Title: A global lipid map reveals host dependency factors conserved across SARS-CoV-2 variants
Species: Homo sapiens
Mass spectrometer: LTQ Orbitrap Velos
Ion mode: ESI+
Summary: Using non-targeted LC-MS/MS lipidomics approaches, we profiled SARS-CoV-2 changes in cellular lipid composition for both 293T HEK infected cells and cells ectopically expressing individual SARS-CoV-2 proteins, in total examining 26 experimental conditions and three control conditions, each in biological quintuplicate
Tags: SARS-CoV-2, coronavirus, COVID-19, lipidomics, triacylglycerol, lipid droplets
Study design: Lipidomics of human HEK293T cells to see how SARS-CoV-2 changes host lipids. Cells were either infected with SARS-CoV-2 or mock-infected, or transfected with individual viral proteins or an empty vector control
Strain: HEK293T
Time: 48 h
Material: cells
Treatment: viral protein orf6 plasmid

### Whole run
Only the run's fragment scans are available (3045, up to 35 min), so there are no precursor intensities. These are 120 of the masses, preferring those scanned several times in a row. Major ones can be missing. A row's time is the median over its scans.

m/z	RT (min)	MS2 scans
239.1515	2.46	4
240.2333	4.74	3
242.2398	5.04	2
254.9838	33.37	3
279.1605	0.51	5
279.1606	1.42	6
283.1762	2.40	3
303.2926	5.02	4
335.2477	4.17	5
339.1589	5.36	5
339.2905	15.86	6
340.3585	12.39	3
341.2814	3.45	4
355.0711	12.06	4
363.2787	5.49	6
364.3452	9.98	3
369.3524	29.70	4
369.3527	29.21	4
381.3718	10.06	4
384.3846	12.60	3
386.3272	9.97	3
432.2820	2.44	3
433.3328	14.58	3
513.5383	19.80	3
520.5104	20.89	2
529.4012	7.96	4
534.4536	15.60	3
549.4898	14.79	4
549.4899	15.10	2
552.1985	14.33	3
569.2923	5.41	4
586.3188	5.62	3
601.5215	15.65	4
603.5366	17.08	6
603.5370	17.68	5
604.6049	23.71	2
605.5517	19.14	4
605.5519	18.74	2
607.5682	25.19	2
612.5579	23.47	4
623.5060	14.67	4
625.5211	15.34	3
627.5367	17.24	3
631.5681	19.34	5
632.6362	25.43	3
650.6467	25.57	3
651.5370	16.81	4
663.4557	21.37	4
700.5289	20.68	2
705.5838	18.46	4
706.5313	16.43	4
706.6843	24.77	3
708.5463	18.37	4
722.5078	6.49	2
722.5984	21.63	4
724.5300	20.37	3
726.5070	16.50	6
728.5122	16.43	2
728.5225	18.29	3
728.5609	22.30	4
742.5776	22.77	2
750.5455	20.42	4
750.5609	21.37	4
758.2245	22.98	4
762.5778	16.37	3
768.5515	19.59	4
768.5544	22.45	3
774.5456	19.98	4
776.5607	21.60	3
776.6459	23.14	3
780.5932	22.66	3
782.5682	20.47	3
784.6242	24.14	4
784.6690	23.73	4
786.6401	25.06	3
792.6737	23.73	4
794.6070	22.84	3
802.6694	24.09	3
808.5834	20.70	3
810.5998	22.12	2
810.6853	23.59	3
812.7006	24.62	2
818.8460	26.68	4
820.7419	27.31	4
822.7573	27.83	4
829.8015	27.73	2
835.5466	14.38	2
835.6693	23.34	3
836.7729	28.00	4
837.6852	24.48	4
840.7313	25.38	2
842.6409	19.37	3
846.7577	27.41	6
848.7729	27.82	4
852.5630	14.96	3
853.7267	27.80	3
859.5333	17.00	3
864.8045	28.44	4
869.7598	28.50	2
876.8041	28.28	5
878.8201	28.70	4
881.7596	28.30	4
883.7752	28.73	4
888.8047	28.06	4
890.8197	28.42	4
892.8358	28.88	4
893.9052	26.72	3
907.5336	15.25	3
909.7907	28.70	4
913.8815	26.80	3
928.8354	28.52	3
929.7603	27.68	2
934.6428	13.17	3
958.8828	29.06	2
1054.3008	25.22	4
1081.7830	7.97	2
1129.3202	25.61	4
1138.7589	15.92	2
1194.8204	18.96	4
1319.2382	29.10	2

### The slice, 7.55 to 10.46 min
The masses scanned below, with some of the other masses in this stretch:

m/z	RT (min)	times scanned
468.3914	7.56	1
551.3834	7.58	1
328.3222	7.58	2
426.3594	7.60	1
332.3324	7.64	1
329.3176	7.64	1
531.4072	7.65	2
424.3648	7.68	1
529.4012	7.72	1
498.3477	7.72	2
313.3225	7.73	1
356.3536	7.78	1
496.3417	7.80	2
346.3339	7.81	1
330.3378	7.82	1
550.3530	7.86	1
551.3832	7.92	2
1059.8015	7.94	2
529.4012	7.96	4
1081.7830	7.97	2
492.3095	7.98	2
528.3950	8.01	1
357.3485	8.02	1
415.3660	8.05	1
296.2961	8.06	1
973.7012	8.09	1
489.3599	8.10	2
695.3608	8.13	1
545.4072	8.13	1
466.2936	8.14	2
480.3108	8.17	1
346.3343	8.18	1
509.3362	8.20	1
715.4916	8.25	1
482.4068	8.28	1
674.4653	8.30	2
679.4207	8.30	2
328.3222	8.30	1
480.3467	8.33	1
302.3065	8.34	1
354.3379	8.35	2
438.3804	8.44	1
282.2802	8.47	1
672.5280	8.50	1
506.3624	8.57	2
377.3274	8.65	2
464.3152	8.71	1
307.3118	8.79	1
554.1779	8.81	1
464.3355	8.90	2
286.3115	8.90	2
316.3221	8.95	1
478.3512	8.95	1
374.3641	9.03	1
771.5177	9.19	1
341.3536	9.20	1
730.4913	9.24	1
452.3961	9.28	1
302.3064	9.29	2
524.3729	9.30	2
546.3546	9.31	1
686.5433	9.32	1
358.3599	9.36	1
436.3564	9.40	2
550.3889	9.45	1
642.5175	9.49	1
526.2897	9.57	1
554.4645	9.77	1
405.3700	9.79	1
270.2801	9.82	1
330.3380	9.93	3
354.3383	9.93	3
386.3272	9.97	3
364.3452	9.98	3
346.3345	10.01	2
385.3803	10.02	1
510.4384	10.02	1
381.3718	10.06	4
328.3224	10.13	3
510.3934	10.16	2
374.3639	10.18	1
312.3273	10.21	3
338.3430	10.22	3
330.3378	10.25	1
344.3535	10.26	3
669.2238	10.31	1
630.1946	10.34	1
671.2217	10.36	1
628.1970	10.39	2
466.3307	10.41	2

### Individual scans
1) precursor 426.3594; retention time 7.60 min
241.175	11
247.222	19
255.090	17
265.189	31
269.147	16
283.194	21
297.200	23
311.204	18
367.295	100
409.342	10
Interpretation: Ion formula probably C25H48NO4+. A better scan would help confirm this. Much of the strong signal is not assigned to this ion.

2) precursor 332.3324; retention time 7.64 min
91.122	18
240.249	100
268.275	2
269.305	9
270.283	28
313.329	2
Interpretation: Ion formula probably C23H42N+. Much of the strong signal is not assigned to this ion.

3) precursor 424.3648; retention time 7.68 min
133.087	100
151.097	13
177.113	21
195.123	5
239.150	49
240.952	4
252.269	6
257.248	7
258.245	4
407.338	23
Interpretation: Tentatively Laureth-5, CCCCCCCCCCCCOCCOCCOCCOCCOCCO or a related isomer (C22H46O6, [M+NH4]+).
Peaks:
- 151.097 C6H15O4+
- 195.123 C8H19O5+
- 239.150 C10H23O6+
- 407.338 C22H47O6+

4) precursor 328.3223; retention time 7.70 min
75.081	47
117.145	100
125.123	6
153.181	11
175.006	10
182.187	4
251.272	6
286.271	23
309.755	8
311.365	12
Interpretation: Ion formula probably C20H42NO2+. Much of the strong signal is not assigned to this ion.

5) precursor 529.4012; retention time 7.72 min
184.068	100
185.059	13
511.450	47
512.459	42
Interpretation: Ion formula probably C32H53N2O4+. A better scan would help confirm this. Much of the strong signal is not assigned to this ion.

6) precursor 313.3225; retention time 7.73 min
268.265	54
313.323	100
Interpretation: Likely formula C19H40N2O ([M+H]+, ion C19H41N2O+). A better scan would help confirm this.
Candidates for C19H40N2O [M+H]+, with the chance of each:
- N-[3-(dimethylamino)propyl]tetradecanamide, CCCCCCCCCCCCCC(=O)NCCCN(C)C (0.35)
- N-[2-(dimethylamino)ethyl]pentadecanamide, CCCCCCCCCCCCCCC(=O)NCCN(C)C (0.14)
- N-[2-(dimethylamino)ethyl]-N-methyltetradecanamide, CCCCCCCCCCCCCC(=O)N(C)CCN(C)C (0.06)
- N-[3-(dimethylamino)propyl]-2-hexyloctanamide, CCCCCCC(CCCCCC)C(=O)NCCCN(C)C (0.05)
- other (0.40)
Peaks:
- 268.265 C17H34NO+
- 313.323 C19H41N2O+ precursor

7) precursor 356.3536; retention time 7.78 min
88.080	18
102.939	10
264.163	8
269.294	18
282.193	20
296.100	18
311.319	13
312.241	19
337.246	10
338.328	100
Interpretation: Ion formula probably C22H46NO2+. Much of the strong signal is not assigned to this ion.

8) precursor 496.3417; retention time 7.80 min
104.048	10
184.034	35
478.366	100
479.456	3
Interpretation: The ion is C24H51NO7P+. A better scan would help confirm this. Much of the strong signal is not assigned to this ion.

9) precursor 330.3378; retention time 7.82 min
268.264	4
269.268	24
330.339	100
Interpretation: The ion is C20H44NO2+. A better scan would help confirm this.

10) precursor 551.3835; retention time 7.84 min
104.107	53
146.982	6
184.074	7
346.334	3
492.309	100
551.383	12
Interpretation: Ion formula probably C32H52N2NaO4+. This ion alone may not settle the call.
Peaks:
- 104.107 C5H14NO+
- 492.309 C29H43NNaO4+
- 551.383 C32H52N2NaO4+ precursor

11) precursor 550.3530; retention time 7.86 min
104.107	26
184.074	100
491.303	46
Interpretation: Likely formula C27H52NO8P ([M+H]+, ion C27H53NO8P+).
Candidates for C27H53NO8P [M+H]+, with the chance of each:
- CCCCCCCCC=CCCCCCCCC(=O)OCC(COP(=O)(O)OCC[N+](C)(C)C)OC=O (0.18)
- CCCCCCCCC=CCCCCCCCC(=O)OC(COC=O)COP(=O)(O)OCC[N+](C)(C)C (0.06)
- other (0.76)
Peaks:
- 104.107 C5H14NO+
- 184.074 C5H15NO4P+

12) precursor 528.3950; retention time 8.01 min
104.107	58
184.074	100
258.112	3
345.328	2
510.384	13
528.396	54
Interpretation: Mass differences fit H2O to 510.384. By mass alone: 104.107 C5H14NO+. Possible markers: 104.107 (choline).

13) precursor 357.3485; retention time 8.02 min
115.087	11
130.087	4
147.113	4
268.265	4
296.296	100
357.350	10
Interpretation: Likely formula C21H44N2O2 ([M+H]+, ion C21H45N2O2+).
Candidates for C21H44N2O2 [M+H]+, with the chance of each:
- 3-(hexadecanoylamino)-N,N-dimethylpropan-1-amine oxide, CCCCCCCCCCCCCCCC(=O)NCCC[N+](C)(C)[O-] (0.15)
- N-[3-(2-hydroxyethylamino)propyl]hexadecanamide, CCCCCCCCCCCCCCCC(=O)NCCCNCCO (0.07)
- other (0.78)
Peaks:
- 115.087 C5H11N2O+
- 147.113 C6H15N2O2+
- 268.265 C17H34NO+
- 296.296 C19H38NO+
- 357.350 C21H45N2O2+ precursor

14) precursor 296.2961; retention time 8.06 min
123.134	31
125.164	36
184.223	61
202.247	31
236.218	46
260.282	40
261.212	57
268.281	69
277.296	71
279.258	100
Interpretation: Ion formula probably C19H38NO+. A better scan would help confirm this. Much of the strong signal is not assigned to this ion.

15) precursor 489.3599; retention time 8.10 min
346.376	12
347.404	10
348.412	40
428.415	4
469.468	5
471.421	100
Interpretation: The ion is C30H49O5+. A better scan would help confirm this. Much of the strong signal is not assigned to this ion.

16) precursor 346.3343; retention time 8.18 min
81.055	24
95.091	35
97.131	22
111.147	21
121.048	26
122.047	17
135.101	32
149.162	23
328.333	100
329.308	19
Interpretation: Mass differences fit NH3 to 329.308.

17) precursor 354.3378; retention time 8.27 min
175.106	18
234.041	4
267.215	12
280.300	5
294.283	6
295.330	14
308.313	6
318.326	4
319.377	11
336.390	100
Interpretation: Ion formula probably C22H44NO2+. Much of the strong signal is not assigned to this ion.

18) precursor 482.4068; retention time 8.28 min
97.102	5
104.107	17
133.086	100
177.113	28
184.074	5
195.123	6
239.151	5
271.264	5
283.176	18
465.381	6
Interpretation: Likely formula C25H52O7 ([M+NH4]+, ion C25H56NO7+).
Candidates for C25H52O7 [M+NH4]+, with the chance of each:
- CCCCCCCCCCCCCOCCOCCOCCOCCOCCOCCO (0.20)
- CCCCCCCCCCCC(C)OCCOCCOCCOCCOCCOCCO (in silico) (0.08)
- other (0.72)
Peaks:
- 97.102 C7H13+
- 195.123 C8H19O5+
- 283.176 C12H27O7+
- 465.381 C25H53O7+

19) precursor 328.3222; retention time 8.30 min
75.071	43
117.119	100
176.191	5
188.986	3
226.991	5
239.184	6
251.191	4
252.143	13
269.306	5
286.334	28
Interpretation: The ion is C20H42NO2+. Much of the strong signal is not assigned to this ion.

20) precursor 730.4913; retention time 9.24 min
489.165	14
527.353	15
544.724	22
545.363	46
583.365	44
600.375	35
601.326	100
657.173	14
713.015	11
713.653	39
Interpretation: Ion formula probably C42H68NO9+. Much of the strong signal is not assigned to this ion.

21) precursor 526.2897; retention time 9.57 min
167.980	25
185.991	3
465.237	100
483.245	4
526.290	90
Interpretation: Tentative formulas, best first: C24H50NO5P2S+ 0.86. The first would be C24H49NO5P2S as [M+H]+.

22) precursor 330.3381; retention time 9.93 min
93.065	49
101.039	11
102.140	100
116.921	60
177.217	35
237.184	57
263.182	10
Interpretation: Ion formula probably C20H44NO2+. Much of the strong signal is not assigned to this ion.

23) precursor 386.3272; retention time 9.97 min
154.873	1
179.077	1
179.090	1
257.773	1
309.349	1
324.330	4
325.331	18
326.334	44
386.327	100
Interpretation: Ion formula probably C22H44NO4+. A better scan would help confirm this.

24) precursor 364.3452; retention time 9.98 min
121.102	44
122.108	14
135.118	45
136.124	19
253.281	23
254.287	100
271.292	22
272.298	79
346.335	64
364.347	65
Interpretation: Mass differences fit H2O to 346.335. By mass alone: 135.118 C10H15+, 121.102 C9H13+.

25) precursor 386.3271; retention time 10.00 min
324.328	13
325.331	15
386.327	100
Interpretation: Ion formula probably C22H44NO4+. A better scan would help confirm this.

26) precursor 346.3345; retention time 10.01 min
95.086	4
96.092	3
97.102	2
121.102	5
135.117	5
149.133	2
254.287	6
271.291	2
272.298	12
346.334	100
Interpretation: By mass alone: 135.117 C10H15+, 121.102 C9H13+, 95.086 C7H11+.

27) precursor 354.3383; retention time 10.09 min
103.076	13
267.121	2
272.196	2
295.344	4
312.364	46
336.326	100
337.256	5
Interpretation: Ion formula probably C22H44NO2+.

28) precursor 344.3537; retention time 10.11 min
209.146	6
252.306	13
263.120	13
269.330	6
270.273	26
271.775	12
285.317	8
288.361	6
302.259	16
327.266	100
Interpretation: Ion formula probably C21H46NO2+. A better scan would help confirm this. Much of the strong signal is not assigned to this ion.

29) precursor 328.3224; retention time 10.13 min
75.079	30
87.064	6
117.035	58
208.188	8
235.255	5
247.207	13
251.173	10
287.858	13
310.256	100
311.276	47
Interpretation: Ion formula probably C20H42NO2+. Much of the strong signal is not assigned to this ion.

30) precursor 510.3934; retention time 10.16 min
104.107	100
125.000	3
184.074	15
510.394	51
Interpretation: Probably LPC O-18:0, C26H56NO6P, as [M+H]+.
Peaks:
- 104.107 C5H14NO+
- 184.074 C5H15NO4P+
- 510.394 C26H57NO6P+ precursor

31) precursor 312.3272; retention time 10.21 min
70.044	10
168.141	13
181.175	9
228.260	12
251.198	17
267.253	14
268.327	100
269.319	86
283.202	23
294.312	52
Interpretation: Ion formula probably C20H42NO+. A better scan would help confirm this. Much of the strong signal is not assigned to this ion.

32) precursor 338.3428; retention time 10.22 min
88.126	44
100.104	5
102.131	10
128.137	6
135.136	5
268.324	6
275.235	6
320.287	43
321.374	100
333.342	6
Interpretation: Ion formula probably C22H44NO+. A better scan would help confirm this. Much of the strong signal is not assigned to this ion.

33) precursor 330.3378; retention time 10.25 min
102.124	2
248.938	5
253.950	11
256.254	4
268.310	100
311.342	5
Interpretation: Ion formula probably C20H44NO2+.

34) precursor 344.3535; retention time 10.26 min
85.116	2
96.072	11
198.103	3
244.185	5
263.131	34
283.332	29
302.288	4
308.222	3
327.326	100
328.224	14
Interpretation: Tentatively Heneicosanoic acid, CCCCCCCCCCCCCCCCCCCCC(=O)O or a related isomer (C21H42O2, [M+NH4]+).
Peaks:
- 327.326 C21H43O2+

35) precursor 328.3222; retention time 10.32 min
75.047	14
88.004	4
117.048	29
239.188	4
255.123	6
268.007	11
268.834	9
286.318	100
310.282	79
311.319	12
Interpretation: Ion formula probably C20H42NO2+. Much of the strong signal is not assigned to this ion.

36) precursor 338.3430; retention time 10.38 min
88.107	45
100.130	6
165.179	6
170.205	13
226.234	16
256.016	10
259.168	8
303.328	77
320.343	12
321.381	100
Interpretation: Ion formula probably C22H44NO+. A better scan would help confirm this. Much of the strong signal is not assigned to this ion.

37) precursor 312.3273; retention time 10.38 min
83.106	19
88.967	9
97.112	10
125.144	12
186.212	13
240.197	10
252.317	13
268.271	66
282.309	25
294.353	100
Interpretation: Ion formula probably C20H42NO+. A better scan would help confirm this. Much of the strong signal is not assigned to this ion.

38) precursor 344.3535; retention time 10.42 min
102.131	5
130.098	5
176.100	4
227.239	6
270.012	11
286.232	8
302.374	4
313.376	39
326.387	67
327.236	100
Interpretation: Ion formula probably C21H46NO2+. Much of the strong signal is not assigned to this ion.

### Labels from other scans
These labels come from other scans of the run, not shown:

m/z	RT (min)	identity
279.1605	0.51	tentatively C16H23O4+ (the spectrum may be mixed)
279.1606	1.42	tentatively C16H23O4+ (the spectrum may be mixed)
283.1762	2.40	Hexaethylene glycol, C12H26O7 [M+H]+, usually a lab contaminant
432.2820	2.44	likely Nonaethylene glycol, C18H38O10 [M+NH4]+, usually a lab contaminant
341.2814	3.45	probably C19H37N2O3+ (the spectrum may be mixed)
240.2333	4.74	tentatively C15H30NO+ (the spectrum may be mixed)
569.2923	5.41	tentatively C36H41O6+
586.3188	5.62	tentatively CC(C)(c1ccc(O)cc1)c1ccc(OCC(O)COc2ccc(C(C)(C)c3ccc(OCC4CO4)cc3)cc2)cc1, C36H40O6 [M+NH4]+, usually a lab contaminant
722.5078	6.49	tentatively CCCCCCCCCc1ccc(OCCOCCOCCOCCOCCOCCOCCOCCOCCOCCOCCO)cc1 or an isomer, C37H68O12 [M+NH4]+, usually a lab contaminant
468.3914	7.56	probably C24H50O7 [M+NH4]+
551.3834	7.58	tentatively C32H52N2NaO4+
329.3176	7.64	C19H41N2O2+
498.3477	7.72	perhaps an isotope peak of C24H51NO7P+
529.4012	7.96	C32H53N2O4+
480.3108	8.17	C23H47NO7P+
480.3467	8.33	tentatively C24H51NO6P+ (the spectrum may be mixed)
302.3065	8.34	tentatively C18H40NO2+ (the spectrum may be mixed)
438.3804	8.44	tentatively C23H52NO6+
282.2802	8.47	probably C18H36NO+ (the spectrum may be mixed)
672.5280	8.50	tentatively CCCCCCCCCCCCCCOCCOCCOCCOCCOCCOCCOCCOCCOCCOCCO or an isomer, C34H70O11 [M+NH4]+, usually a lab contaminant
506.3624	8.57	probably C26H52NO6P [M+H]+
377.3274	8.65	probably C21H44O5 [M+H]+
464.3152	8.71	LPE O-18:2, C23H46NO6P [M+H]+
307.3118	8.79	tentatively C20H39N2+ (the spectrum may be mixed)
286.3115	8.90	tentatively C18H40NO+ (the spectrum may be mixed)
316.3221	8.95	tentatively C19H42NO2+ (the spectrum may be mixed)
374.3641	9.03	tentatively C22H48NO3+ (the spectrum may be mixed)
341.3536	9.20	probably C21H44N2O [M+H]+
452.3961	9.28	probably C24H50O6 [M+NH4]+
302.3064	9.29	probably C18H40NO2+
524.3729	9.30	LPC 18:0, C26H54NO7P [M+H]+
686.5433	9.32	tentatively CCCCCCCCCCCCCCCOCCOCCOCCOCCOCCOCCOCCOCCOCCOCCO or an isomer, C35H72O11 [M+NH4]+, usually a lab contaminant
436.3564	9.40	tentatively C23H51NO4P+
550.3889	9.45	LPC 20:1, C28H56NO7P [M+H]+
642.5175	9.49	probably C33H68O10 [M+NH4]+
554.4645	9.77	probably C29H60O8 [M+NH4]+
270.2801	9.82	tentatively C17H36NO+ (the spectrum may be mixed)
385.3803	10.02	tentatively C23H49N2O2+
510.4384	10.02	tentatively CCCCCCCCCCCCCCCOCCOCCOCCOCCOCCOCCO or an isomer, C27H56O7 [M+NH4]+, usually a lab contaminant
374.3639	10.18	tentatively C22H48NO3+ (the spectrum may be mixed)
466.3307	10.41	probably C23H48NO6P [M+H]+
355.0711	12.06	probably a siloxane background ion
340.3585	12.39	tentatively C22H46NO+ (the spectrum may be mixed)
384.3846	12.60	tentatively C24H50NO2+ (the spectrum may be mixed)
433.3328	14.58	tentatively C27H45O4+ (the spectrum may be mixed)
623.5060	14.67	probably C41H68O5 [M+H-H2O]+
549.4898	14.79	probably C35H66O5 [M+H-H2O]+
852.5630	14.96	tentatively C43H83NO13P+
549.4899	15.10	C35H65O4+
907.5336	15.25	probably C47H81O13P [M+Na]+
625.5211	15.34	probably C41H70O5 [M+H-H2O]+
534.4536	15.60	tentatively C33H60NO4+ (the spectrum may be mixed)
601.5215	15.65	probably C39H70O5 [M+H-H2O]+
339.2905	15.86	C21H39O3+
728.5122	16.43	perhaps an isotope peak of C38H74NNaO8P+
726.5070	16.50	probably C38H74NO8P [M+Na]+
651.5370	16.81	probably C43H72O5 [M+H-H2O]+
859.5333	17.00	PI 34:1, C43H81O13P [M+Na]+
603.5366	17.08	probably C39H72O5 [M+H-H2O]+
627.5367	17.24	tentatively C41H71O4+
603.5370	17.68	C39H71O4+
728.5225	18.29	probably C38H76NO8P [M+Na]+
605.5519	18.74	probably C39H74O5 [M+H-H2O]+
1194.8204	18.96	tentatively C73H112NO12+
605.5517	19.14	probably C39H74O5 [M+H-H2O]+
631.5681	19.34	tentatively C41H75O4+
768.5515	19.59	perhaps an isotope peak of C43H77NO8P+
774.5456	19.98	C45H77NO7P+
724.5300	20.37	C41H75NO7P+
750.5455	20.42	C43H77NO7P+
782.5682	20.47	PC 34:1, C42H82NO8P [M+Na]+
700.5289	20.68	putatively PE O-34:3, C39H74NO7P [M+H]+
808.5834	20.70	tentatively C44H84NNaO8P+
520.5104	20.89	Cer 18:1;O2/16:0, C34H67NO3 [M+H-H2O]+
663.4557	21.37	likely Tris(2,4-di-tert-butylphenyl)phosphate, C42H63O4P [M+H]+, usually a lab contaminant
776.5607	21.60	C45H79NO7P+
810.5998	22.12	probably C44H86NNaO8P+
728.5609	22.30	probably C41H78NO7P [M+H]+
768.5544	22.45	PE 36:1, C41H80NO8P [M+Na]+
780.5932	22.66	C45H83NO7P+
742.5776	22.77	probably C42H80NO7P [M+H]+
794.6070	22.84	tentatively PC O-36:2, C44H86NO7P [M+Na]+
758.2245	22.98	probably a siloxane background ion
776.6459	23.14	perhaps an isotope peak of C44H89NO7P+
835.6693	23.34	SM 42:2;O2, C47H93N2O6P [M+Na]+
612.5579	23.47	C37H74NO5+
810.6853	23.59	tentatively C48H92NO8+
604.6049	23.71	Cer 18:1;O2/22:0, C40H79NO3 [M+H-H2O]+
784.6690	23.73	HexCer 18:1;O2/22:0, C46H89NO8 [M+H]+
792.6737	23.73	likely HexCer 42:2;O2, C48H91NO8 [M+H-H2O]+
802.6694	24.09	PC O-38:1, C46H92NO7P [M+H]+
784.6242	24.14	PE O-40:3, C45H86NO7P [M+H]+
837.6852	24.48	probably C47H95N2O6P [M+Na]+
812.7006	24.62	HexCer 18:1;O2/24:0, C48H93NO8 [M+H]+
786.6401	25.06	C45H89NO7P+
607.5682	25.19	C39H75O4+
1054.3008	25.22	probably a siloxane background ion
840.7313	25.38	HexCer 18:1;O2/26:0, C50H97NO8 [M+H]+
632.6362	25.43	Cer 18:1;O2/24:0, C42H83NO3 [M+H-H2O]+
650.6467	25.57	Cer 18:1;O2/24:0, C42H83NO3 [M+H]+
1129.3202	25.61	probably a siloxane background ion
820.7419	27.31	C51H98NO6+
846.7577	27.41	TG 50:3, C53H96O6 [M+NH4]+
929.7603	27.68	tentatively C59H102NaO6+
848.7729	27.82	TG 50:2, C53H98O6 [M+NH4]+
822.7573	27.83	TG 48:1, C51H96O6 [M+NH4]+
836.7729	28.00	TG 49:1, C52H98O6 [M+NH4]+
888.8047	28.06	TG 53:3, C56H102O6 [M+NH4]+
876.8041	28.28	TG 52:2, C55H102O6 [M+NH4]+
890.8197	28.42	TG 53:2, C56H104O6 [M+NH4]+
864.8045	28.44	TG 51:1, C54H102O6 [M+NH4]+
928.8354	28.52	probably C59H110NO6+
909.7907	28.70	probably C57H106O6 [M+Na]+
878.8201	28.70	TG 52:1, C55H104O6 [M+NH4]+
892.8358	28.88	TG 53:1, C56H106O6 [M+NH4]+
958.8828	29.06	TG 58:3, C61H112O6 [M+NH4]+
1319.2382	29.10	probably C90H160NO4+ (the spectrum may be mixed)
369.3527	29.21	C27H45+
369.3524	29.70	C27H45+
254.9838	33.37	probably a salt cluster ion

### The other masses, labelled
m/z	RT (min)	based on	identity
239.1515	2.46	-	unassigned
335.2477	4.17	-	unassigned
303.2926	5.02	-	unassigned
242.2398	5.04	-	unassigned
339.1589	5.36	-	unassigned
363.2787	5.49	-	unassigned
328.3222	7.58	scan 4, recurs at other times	tentatively C20H42NO2+ (the spectrum may be mixed) (perhaps background, or a peak's tail)
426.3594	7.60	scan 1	tentatively C25H48NO4+ (the spectrum may be mixed)
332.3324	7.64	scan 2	tentatively C23H42N+ (the spectrum may be mixed)
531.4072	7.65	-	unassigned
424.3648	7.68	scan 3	tentatively Laureth-5 or an isomer, C22H46O6 [M+NH4]+, usually a lab contaminant
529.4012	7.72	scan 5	tentatively C32H53N2O4+ (the spectrum may be mixed)
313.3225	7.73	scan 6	probably C19H40N2O [M+H]+
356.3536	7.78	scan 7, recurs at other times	tentatively C22H46NO2+ (the spectrum may be mixed) (perhaps background, or a peak's tail)
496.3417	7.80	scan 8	probably C24H51NO7P+ (the spectrum may be mixed)
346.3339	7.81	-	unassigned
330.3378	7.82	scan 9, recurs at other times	probably C20H44NO2+ (perhaps background, or a peak's tail)
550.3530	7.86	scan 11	probably C27H52NO8P [M+H]+
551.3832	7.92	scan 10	tentatively C32H52N2NaO4+
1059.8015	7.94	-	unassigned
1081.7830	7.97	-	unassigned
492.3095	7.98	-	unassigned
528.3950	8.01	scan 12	unassigned
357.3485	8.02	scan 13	probably C21H44N2O2 [M+H]+
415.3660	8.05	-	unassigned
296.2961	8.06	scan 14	tentatively C19H38NO+ (the spectrum may be mixed)
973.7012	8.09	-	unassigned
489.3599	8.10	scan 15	probably C30H49O5+ (the spectrum may be mixed)
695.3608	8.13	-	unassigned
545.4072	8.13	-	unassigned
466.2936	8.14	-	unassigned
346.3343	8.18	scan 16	unassigned
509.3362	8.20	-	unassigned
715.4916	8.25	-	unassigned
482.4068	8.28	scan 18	probably C25H52O7 [M+NH4]+
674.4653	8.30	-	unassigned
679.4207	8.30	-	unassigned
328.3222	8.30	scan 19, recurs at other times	probably C20H42NO2+ (the spectrum may be mixed) (perhaps background, or a peak's tail)
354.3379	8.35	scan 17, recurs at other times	tentatively C22H44NO2+ (the spectrum may be mixed) (perhaps background, or a peak's tail)
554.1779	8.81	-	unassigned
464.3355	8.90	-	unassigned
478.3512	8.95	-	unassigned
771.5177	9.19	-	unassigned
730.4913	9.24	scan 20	tentatively C42H68NO9+ (the spectrum may be mixed)
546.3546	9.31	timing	probably [M+Na]+ of the molecule that gives 524.3729 (LPC 18:0)
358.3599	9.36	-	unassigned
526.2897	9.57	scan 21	unassigned
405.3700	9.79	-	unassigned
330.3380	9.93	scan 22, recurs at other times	tentatively C20H44NO2+ (the spectrum may be mixed) (perhaps background, or a peak's tail)
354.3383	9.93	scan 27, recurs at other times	tentatively C22H44NO2+ (perhaps background, or a peak's tail)
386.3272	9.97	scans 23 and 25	tentatively C22H44NO4+
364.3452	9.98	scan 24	unassigned
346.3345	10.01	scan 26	unassigned
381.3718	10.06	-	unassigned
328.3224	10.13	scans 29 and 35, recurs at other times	tentatively C20H42NO2+ (the spectrum may be mixed) (perhaps background, or a peak's tail)
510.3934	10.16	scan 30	likely LPC O-18:0, C26H56NO6P [M+H]+
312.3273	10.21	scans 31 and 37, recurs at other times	tentatively C20H42NO+ (the spectrum may be mixed) (perhaps background, or a peak's tail)
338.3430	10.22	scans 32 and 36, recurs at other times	tentatively C22H44NO+ (the spectrum may be mixed) (perhaps background, or a peak's tail)
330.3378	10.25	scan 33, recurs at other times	tentatively C20H44NO2+ (perhaps background, or a peak's tail)
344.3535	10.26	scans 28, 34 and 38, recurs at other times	tentatively Heneicosanoic acid or an isomer, C21H42O2 [M+NH4]+ (perhaps background, or a peak's tail)
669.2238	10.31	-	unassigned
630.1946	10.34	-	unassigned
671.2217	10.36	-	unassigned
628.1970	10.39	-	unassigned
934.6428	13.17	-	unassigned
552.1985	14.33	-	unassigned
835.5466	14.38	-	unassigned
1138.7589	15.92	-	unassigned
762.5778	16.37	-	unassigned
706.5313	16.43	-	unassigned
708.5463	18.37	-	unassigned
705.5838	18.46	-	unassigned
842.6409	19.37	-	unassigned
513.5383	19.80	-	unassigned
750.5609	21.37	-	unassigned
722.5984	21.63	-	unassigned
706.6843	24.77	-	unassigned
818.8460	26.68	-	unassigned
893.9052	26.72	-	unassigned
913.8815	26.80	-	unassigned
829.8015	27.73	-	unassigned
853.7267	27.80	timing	probably [M+Na]+ of the molecule that gives 848.7729 (TG 50:2)
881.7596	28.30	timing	probably [M+Na]+ of the molecule that gives 876.8041 (TG 52:2)
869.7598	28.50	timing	probably [M+Na]+ of the molecule that gives 864.8045 (TG 51:1)
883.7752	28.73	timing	probably [M+Na]+ of the molecule that gives 878.8201 (TG 52:1)

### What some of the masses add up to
- At 9.30 min, 2 masses probably come from one molecule, LPC 18:0 (C26H54NO7P): 524.3729 [M+H]+ and 546.3546 [M+Na]+.
- At 27.82 min, 2 masses probably come from one molecule, TG 50:2 (C53H98O6): 848.7729 [M+NH4]+ and 853.7267 [M+Na]+.
- At 28.28 min, 2 masses probably come from one molecule, TG 52:2 (C55H102O6): 876.8041 [M+NH4]+ and 881.7596 [M+Na]+.
- At 28.44 min, 2 masses probably come from one molecule, TG 51:1 (C54H102O6): 864.8045 [M+NH4]+ and 869.7598 [M+Na]+.
- At 28.70 min, 2 masses probably come from one molecule, TG 52:1 (C55H104O6): 878.8201 [M+NH4]+ and 883.7752 [M+Na]+.